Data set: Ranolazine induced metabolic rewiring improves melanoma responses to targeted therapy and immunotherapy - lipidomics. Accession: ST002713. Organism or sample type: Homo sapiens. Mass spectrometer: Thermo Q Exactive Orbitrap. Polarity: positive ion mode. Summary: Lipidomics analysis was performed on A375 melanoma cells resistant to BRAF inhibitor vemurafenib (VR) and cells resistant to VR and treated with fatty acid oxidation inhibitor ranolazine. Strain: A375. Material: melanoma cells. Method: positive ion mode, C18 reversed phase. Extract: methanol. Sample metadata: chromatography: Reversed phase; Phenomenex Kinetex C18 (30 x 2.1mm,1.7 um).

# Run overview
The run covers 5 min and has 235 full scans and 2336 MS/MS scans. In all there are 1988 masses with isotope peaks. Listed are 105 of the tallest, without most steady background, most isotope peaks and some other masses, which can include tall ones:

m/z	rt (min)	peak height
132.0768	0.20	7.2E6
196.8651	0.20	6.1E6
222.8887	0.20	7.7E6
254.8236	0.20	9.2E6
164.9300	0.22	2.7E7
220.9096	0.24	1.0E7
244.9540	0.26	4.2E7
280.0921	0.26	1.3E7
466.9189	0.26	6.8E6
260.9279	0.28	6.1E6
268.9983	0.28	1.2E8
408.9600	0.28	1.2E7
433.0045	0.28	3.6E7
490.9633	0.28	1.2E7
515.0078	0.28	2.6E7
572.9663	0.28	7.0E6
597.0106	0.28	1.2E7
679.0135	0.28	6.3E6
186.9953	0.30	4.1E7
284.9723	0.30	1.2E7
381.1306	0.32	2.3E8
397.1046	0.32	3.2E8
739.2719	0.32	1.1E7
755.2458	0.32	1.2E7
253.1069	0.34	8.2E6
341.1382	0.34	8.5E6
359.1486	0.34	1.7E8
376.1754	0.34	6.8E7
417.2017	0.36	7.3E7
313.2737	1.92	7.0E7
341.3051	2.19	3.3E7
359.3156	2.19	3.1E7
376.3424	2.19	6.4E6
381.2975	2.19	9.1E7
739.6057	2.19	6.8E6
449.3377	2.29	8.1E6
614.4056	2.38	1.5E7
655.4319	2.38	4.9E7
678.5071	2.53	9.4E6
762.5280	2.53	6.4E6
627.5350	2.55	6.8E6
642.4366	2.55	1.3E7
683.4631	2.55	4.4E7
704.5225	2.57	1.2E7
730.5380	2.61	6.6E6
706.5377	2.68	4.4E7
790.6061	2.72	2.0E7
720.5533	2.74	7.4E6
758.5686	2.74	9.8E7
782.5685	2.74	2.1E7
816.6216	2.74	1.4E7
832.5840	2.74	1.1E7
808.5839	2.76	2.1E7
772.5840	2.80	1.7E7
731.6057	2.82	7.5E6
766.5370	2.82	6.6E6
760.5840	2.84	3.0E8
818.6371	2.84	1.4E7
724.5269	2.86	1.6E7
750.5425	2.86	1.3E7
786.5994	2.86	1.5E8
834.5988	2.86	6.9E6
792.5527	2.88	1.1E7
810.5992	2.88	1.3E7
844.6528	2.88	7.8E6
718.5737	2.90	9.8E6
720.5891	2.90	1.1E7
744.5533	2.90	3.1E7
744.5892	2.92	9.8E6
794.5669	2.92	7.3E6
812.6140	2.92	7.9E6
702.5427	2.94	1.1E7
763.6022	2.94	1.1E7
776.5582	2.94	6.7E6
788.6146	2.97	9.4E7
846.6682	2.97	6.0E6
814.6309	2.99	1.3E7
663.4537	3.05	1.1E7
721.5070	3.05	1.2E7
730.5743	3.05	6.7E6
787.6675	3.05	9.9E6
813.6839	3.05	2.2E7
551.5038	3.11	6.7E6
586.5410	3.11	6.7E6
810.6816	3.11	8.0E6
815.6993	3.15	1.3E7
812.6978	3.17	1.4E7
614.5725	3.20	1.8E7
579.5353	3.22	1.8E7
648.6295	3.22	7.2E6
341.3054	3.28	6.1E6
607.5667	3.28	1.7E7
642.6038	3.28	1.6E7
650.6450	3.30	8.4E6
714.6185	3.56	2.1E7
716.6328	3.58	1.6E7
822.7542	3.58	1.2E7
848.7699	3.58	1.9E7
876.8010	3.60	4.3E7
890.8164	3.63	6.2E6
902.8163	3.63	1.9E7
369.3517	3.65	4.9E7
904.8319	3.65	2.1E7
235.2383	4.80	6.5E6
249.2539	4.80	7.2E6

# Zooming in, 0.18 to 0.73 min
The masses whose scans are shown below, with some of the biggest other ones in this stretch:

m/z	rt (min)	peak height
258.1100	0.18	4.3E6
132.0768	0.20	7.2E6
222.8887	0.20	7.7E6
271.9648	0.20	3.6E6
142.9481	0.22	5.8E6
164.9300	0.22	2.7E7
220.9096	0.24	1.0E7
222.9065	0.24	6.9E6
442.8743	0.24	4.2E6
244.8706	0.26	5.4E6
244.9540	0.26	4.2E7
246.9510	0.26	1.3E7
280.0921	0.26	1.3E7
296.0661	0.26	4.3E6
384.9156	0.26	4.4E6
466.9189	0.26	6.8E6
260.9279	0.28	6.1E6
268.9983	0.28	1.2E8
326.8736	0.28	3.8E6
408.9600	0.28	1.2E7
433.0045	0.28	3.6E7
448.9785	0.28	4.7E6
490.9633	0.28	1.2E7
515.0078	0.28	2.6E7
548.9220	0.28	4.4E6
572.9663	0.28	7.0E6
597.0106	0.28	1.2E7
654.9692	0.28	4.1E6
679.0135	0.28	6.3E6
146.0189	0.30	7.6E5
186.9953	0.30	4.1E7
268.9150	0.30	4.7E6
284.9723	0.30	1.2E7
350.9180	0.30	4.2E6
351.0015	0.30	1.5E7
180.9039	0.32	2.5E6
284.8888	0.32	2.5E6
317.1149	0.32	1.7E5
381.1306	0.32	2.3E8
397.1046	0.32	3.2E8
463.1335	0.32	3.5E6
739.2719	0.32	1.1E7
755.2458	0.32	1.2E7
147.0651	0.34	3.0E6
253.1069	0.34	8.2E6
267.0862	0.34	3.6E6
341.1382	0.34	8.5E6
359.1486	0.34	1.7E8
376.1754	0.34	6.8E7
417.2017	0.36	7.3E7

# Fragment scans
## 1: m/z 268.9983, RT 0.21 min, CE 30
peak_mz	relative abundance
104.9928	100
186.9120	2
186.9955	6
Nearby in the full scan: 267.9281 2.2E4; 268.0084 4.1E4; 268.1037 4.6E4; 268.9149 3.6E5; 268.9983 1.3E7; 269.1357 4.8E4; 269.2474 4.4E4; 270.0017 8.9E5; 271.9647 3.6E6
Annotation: Reads as salt cluster ion (C6H9O6Na4+). Confidence 0.97.

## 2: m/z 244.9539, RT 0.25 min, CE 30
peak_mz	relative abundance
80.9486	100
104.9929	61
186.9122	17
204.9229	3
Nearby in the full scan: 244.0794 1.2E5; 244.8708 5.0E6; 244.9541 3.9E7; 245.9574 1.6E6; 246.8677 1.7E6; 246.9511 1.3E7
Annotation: Likely inorganic or metal-containing ion. Confidence 0.80.

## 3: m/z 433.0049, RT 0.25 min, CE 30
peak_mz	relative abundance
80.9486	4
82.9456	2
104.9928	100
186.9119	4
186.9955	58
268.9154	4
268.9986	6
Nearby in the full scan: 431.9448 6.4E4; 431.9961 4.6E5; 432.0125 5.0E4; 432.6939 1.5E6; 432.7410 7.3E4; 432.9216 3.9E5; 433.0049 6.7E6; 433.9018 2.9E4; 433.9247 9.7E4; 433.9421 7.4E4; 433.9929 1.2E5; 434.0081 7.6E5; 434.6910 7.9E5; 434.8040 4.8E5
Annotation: Reads as salt cluster ion (C10H15O10Na6+). Confidence 0.87.

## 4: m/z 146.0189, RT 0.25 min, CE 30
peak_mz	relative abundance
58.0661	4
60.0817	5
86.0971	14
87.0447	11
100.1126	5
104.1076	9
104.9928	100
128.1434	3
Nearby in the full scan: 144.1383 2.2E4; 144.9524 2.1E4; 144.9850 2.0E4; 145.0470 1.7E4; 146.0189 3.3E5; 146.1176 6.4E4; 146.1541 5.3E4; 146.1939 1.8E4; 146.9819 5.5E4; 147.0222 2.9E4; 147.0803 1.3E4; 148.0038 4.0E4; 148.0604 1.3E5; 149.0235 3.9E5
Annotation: Reads as salt cluster ion (C4H6NO2Na2+). A better scan would help confirm this. Confidence 0.95.

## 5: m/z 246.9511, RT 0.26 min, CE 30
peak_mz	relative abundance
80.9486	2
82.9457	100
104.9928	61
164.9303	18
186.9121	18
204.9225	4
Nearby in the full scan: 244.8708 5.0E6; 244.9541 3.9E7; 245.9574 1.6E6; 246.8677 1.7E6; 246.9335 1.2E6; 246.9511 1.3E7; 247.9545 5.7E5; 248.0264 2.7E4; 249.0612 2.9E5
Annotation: Likely inorganic or metal-containing ion. Confidence 0.80.

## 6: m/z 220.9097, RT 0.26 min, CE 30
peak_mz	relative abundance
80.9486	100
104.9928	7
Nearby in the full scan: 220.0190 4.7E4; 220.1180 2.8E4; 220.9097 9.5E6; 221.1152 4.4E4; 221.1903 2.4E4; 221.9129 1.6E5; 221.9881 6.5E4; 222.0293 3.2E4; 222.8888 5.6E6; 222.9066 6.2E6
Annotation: Reads as salt cluster ion (C2H3O2Cl2Na4+). Confidence 0.97.

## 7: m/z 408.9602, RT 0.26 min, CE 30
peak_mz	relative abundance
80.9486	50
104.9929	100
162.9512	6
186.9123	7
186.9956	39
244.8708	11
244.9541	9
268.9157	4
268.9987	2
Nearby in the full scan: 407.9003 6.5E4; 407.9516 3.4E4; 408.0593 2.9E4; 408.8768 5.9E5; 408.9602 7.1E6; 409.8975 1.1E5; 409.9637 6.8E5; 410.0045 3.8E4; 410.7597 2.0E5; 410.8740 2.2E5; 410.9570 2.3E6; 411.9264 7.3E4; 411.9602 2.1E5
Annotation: Reads as salt cluster ion (C8H12O8ClNa6+). Confidence 0.95.

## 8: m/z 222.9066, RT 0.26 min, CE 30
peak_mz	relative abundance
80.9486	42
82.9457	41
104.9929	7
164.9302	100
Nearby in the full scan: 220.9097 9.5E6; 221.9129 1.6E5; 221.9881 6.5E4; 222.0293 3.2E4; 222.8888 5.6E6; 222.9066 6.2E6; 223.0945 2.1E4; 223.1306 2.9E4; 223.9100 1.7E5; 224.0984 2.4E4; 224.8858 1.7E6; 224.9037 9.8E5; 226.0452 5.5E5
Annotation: Likely inorganic or metal-containing ion. Confidence 0.80.

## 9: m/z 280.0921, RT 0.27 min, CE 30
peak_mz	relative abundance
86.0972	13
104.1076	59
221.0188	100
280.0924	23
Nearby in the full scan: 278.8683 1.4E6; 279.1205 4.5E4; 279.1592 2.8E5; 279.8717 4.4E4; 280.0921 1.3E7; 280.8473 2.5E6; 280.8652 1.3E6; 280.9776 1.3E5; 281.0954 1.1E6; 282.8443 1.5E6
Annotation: C8H20NO6P, seen as [M+Na]+; assigned to Glycero-3-phosphocholine, C[N+](C)(C)CCOP(=O)([O-])OCC(O)CO. Confidence 0.98. Class: Glycerophospholipids.
Structure candidates for C8H20NO6P [M+Na]+, most likely first:
  Glycero-3-phosphocholine, C[N+](C)(C)CCOP(=O)([O-])OCC(O)CO, p=0.98
  not listed, p=0.02
Assigned peaks:
  280.0924: C8H20NNaO6P+ precursor
  221.0188: C5H11NaO6P+ (C3H9N lost)
  104.1076: C5H14NO+ choline
  86.0972: C5H12N+ (C3H8NaO6P lost)

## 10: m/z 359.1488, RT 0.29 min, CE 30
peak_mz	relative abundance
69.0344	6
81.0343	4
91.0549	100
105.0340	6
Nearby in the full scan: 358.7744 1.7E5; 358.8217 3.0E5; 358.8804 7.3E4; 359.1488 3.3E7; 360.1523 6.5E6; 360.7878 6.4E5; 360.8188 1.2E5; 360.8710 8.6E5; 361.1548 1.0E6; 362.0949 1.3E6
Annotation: C20H23O6+; most likely C20H22O6 as [M+H]+. No structure assigned. Confidence 0.87.
Assigned peaks:
  105.0340: C7H5O+
  91.0549: C7H7+
  81.0343: C5H5O+
  69.0344: C4H5O+

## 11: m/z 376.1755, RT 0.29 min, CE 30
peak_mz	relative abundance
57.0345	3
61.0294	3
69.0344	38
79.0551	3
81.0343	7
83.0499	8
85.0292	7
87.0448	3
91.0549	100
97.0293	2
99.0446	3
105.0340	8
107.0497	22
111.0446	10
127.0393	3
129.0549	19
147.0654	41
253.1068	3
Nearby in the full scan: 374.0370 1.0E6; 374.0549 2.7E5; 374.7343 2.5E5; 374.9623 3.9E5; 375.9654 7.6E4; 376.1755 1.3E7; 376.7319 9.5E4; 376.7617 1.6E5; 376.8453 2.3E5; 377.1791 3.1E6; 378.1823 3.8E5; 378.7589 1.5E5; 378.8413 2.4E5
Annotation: Elutes with scan 10, and the two masses fit one molecule, C20H22O6, as [M+H]+ there and [M+NH4]+ here. So this ion is probably C20H26NO6+.
Structure candidates for C20H22O6 [M+NH4]+, most likely first:
  OCC(O)C1OC(c2ccccc2)OC2COC(c3ccccc3)OC21, p=0.15
  OCC1OC(c2ccccc2)OC2C(CO)OC(c3ccccc3)OC12, p=0.09
  OCC1OC(c2ccccc2)OCC(O)C2OC(c3ccccc3)OC12, p=0.06
  OC1COC(c2ccccc2)OCC2OC(c3ccccc3)OC2C1O, p=0.05
  OC1COC(c2ccccc2)OC(C2COC(c3ccccc3)O2)C1O, p=0.05
  not listed, p=0.60
Assigned peaks:
  147.0654: C6H11O4+
  129.0549: C6H9O3+
  111.0446: C6H7O2+
  107.0497: C7H7O+
  105.0340: C7H5O+
  91.0549: C7H7+
  85.0292: C4H5O2+
  83.0499: C5H7O+
  81.0343: C5H5O+
  69.0344: C4H5O+

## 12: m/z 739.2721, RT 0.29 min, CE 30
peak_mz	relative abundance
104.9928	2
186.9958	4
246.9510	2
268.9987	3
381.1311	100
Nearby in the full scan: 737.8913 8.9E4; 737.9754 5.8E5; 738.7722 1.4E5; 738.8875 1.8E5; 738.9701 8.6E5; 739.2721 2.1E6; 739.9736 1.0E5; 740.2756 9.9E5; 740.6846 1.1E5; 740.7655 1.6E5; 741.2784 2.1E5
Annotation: Comes out with scan 10, and the two masses fit one molecule, C20H22O6, as [M+H]+ there and [2M+Na]+ here. The ion is then C40H44NaO12+.
Assigned peaks:
  381.1311: C29H17O+

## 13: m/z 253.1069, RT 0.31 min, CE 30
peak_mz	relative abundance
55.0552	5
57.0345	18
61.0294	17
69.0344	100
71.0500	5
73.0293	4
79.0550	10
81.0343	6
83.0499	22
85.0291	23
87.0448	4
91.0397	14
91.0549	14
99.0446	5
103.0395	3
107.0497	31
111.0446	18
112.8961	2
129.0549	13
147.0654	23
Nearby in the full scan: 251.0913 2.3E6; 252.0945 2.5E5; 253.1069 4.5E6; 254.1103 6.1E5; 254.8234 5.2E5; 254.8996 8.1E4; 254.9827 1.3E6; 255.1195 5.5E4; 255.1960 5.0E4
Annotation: C13H17O5+; most likely C13H16O5 as [M+H]+. No structure assigned. Confidence 0.86.
Structure candidates for C13H16O5 [M+H]+, most likely first:
  OC1COC2COC(c3ccccc3)OC2C1O, p=0.34
  OCC(O)C1OC(c2ccccc2)OC2COC21, p=0.05
  not listed, p=0.61
Assigned peaks:
  147.0654: C6H11O4+ (C7H6O lost)
  129.0549: C6H9O3+ (C7H8O2 lost)
  111.0446: C6H7O2+ (C7H10O3 lost)
  107.0497: C7H7O+ (C6H10O4 lost)
  99.0446: C5H7O2+ (C8H10O3 lost)
  91.0549: C7H7+ (C6H10O5 lost)
  91.0397: C3H7O3+ (C10H10O2 lost)
  87.0448: C4H7O2+ (C9H10O3 lost)
  85.0291: C4H5O2+ (C9H12O3 lost)
  83.0499: C5H7O+ (C8H10O4 lost)
  81.0343: C5H5O+ (C8H12O4 lost)
  79.0550: C6H7+ (C7H10O5 lost)
  71.0500: C4H7O+ (C9H10O4 lost)
  69.0344: C4H5O+ (C9H12O4 lost)
  61.0294: C2H5O2+ (C11H12O3 lost)
  57.0345: C3H5O+ (C10H12O4 lost)
  55.0552: C4H7+ (C9H10O5 lost)

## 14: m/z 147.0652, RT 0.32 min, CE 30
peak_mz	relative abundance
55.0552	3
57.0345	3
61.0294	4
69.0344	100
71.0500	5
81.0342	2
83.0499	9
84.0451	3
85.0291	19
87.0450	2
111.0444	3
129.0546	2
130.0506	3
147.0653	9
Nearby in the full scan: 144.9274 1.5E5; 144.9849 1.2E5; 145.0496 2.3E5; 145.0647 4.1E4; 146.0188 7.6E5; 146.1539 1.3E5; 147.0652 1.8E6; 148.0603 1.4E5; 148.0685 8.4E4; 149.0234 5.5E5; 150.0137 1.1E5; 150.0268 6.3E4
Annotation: Elutes with scan 13, whose fragments include this mass, so it may be a piece broken off in the ion source. Going by this scan only: Ion formula C6H11O4+; adduct and structure open. Confidence 1.00. Class: Organooxygen compounds.
Assigned peaks:
  147.0653: C6H11O4+ precursor
  85.0291: C4H5O2+ (C2H6O2 lost)
  83.0499: C5H7O+ (CH2O2 + H2O lost)
  71.0500: C4H7O+ (C2H4O3 lost)
  69.0344: C4H5O+ (C2H6O3 lost)
  61.0294: C2H5O2+ (C4H6O2 lost)

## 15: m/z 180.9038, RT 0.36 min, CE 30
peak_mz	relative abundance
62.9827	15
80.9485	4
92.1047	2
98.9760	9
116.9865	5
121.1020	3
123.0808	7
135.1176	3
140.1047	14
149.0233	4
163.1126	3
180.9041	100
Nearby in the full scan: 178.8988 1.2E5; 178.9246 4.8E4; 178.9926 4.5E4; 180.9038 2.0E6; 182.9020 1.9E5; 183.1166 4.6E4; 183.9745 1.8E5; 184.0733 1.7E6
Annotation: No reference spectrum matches. No formula scored well.

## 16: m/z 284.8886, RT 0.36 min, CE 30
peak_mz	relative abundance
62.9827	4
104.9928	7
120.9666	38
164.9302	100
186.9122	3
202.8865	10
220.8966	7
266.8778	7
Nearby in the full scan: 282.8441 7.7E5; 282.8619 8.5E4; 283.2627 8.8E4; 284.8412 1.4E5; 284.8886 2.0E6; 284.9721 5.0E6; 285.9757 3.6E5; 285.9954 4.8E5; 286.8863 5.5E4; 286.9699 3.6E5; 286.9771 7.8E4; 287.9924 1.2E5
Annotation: Likely inorganic or metal-containing ion. Confidence 0.80. The spectrum may be mixed.

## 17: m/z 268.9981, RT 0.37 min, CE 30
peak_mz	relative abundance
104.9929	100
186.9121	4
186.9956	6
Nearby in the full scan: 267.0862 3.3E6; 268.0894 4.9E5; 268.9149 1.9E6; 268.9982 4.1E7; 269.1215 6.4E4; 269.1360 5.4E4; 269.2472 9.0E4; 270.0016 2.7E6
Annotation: Reads as salt cluster ion (C6H9O6Na4+). Confidence 0.97.

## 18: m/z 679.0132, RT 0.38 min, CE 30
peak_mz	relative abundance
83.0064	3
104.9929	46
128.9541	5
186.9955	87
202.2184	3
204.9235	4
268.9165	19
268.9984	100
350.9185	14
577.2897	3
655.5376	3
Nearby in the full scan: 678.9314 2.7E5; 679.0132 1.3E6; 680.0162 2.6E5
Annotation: Reads as salt cluster ion (C16H24O16Na9+). Confidence 0.62.

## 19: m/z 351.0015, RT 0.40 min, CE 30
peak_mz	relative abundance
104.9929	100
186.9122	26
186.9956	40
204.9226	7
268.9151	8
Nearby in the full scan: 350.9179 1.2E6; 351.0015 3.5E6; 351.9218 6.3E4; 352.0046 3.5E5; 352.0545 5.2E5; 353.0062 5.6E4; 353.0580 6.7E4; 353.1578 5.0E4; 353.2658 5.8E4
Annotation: Reads as salt cluster ion (C8H12O8Na5+). Confidence 0.97.

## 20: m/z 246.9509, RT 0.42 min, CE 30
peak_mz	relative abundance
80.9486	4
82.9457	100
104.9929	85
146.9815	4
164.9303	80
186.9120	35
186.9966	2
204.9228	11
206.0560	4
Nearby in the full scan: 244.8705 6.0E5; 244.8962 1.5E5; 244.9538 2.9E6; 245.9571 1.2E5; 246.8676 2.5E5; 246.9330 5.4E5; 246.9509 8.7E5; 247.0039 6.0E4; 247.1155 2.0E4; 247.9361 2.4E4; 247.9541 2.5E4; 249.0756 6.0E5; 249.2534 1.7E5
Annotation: Likely inorganic or metal-containing ion. Confidence 0.80. The spectrum may be mixed.

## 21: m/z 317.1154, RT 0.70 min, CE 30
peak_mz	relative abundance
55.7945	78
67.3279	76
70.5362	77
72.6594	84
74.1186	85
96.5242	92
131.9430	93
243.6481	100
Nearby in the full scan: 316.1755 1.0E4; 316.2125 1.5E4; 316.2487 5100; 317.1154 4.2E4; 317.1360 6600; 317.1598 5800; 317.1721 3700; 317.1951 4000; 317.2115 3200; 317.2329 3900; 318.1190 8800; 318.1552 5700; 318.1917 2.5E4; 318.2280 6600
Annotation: Ion formula C16H22KO4+; adduct and structure open. Another ion of the same compound would help confirm this. Much of the strong signal is not assigned to this ion.

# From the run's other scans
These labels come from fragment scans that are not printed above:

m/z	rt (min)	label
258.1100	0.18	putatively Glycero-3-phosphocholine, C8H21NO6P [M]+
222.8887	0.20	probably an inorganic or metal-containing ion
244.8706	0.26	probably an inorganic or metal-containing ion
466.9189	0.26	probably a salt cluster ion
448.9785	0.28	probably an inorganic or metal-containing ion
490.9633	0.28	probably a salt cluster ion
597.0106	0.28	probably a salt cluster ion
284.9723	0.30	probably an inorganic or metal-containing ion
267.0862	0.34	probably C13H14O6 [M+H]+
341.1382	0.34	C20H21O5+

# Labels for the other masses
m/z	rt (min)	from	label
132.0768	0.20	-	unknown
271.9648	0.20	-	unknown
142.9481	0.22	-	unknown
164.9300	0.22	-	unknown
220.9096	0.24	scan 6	probably a salt cluster ion
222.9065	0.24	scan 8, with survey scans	probably an isotope peak of 220.9096
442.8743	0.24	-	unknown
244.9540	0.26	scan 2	probably an inorganic or metal-containing ion
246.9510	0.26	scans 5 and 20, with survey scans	probably an isotope peak of 244.9540
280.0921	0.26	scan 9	Glycero-3-phosphocholine, C8H20NO6P [M+Na]+
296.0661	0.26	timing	probably [M+K]+ of the molecule that gives 280.0921 (Glycero-3-phosphocholine)
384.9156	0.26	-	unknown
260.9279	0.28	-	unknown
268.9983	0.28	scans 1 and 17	probably a salt cluster ion
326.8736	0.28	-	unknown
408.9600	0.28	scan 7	probably a salt cluster ion
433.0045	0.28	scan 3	probably a salt cluster ion
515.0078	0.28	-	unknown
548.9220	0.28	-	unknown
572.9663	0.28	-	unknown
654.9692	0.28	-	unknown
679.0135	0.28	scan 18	probably a salt cluster ion
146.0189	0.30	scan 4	probably a salt cluster ion
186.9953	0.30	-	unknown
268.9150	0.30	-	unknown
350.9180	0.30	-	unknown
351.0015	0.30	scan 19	probably a salt cluster ion
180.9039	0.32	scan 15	unknown
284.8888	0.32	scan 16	probably an inorganic or metal-containing ion
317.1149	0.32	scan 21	probably C16H22KO4+ (the spectrum may be mixed)
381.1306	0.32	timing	probably [M+Na]+ of the molecule that gives 359.1486 (C20H22O6)
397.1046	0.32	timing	probably [M+K]+ of the molecule that gives 359.1486 (C20H22O6)
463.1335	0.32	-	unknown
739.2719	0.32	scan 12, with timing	probably [2M+Na]+ of the molecule that gives 359.1486 (C20H22O6)
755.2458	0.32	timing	probably [2M+K]+ of the molecule that gives 359.1486 (C20H22O6)
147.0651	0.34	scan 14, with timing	C6H11O4+, probably an in-source fragment of the molecule that gives 253.1069 (C13H16O5)
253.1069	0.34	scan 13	probably C13H16O5 [M+H]+
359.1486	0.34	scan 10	probably C20H22O6 [M+H]+
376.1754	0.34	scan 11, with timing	probably [M+NH4]+ of the molecule that gives 359.1486 (C20H22O6)
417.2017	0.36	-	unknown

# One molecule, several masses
- At 0.26 min, 2 masses probably come from one molecule, Glycero-3-phosphocholine (C8H20NO6P): 280.0921 [M+Na]+ and 296.0661 [M+K]+.
- At 0.34 min, 6 masses probably come from one molecule, C20H22O6: 359.1486 [M+H]+, 381.1306 [M+Na]+, 376.1754 [M+NH4]+, 397.1046 [M+K]+, 739.2719 [2M+Na]+ and 755.2458 [2M+K]+.
- At 0.34 min, 2 masses probably come from one molecule, C13H16O5: 253.1069 [M+H]+ and 147.0651 fragment.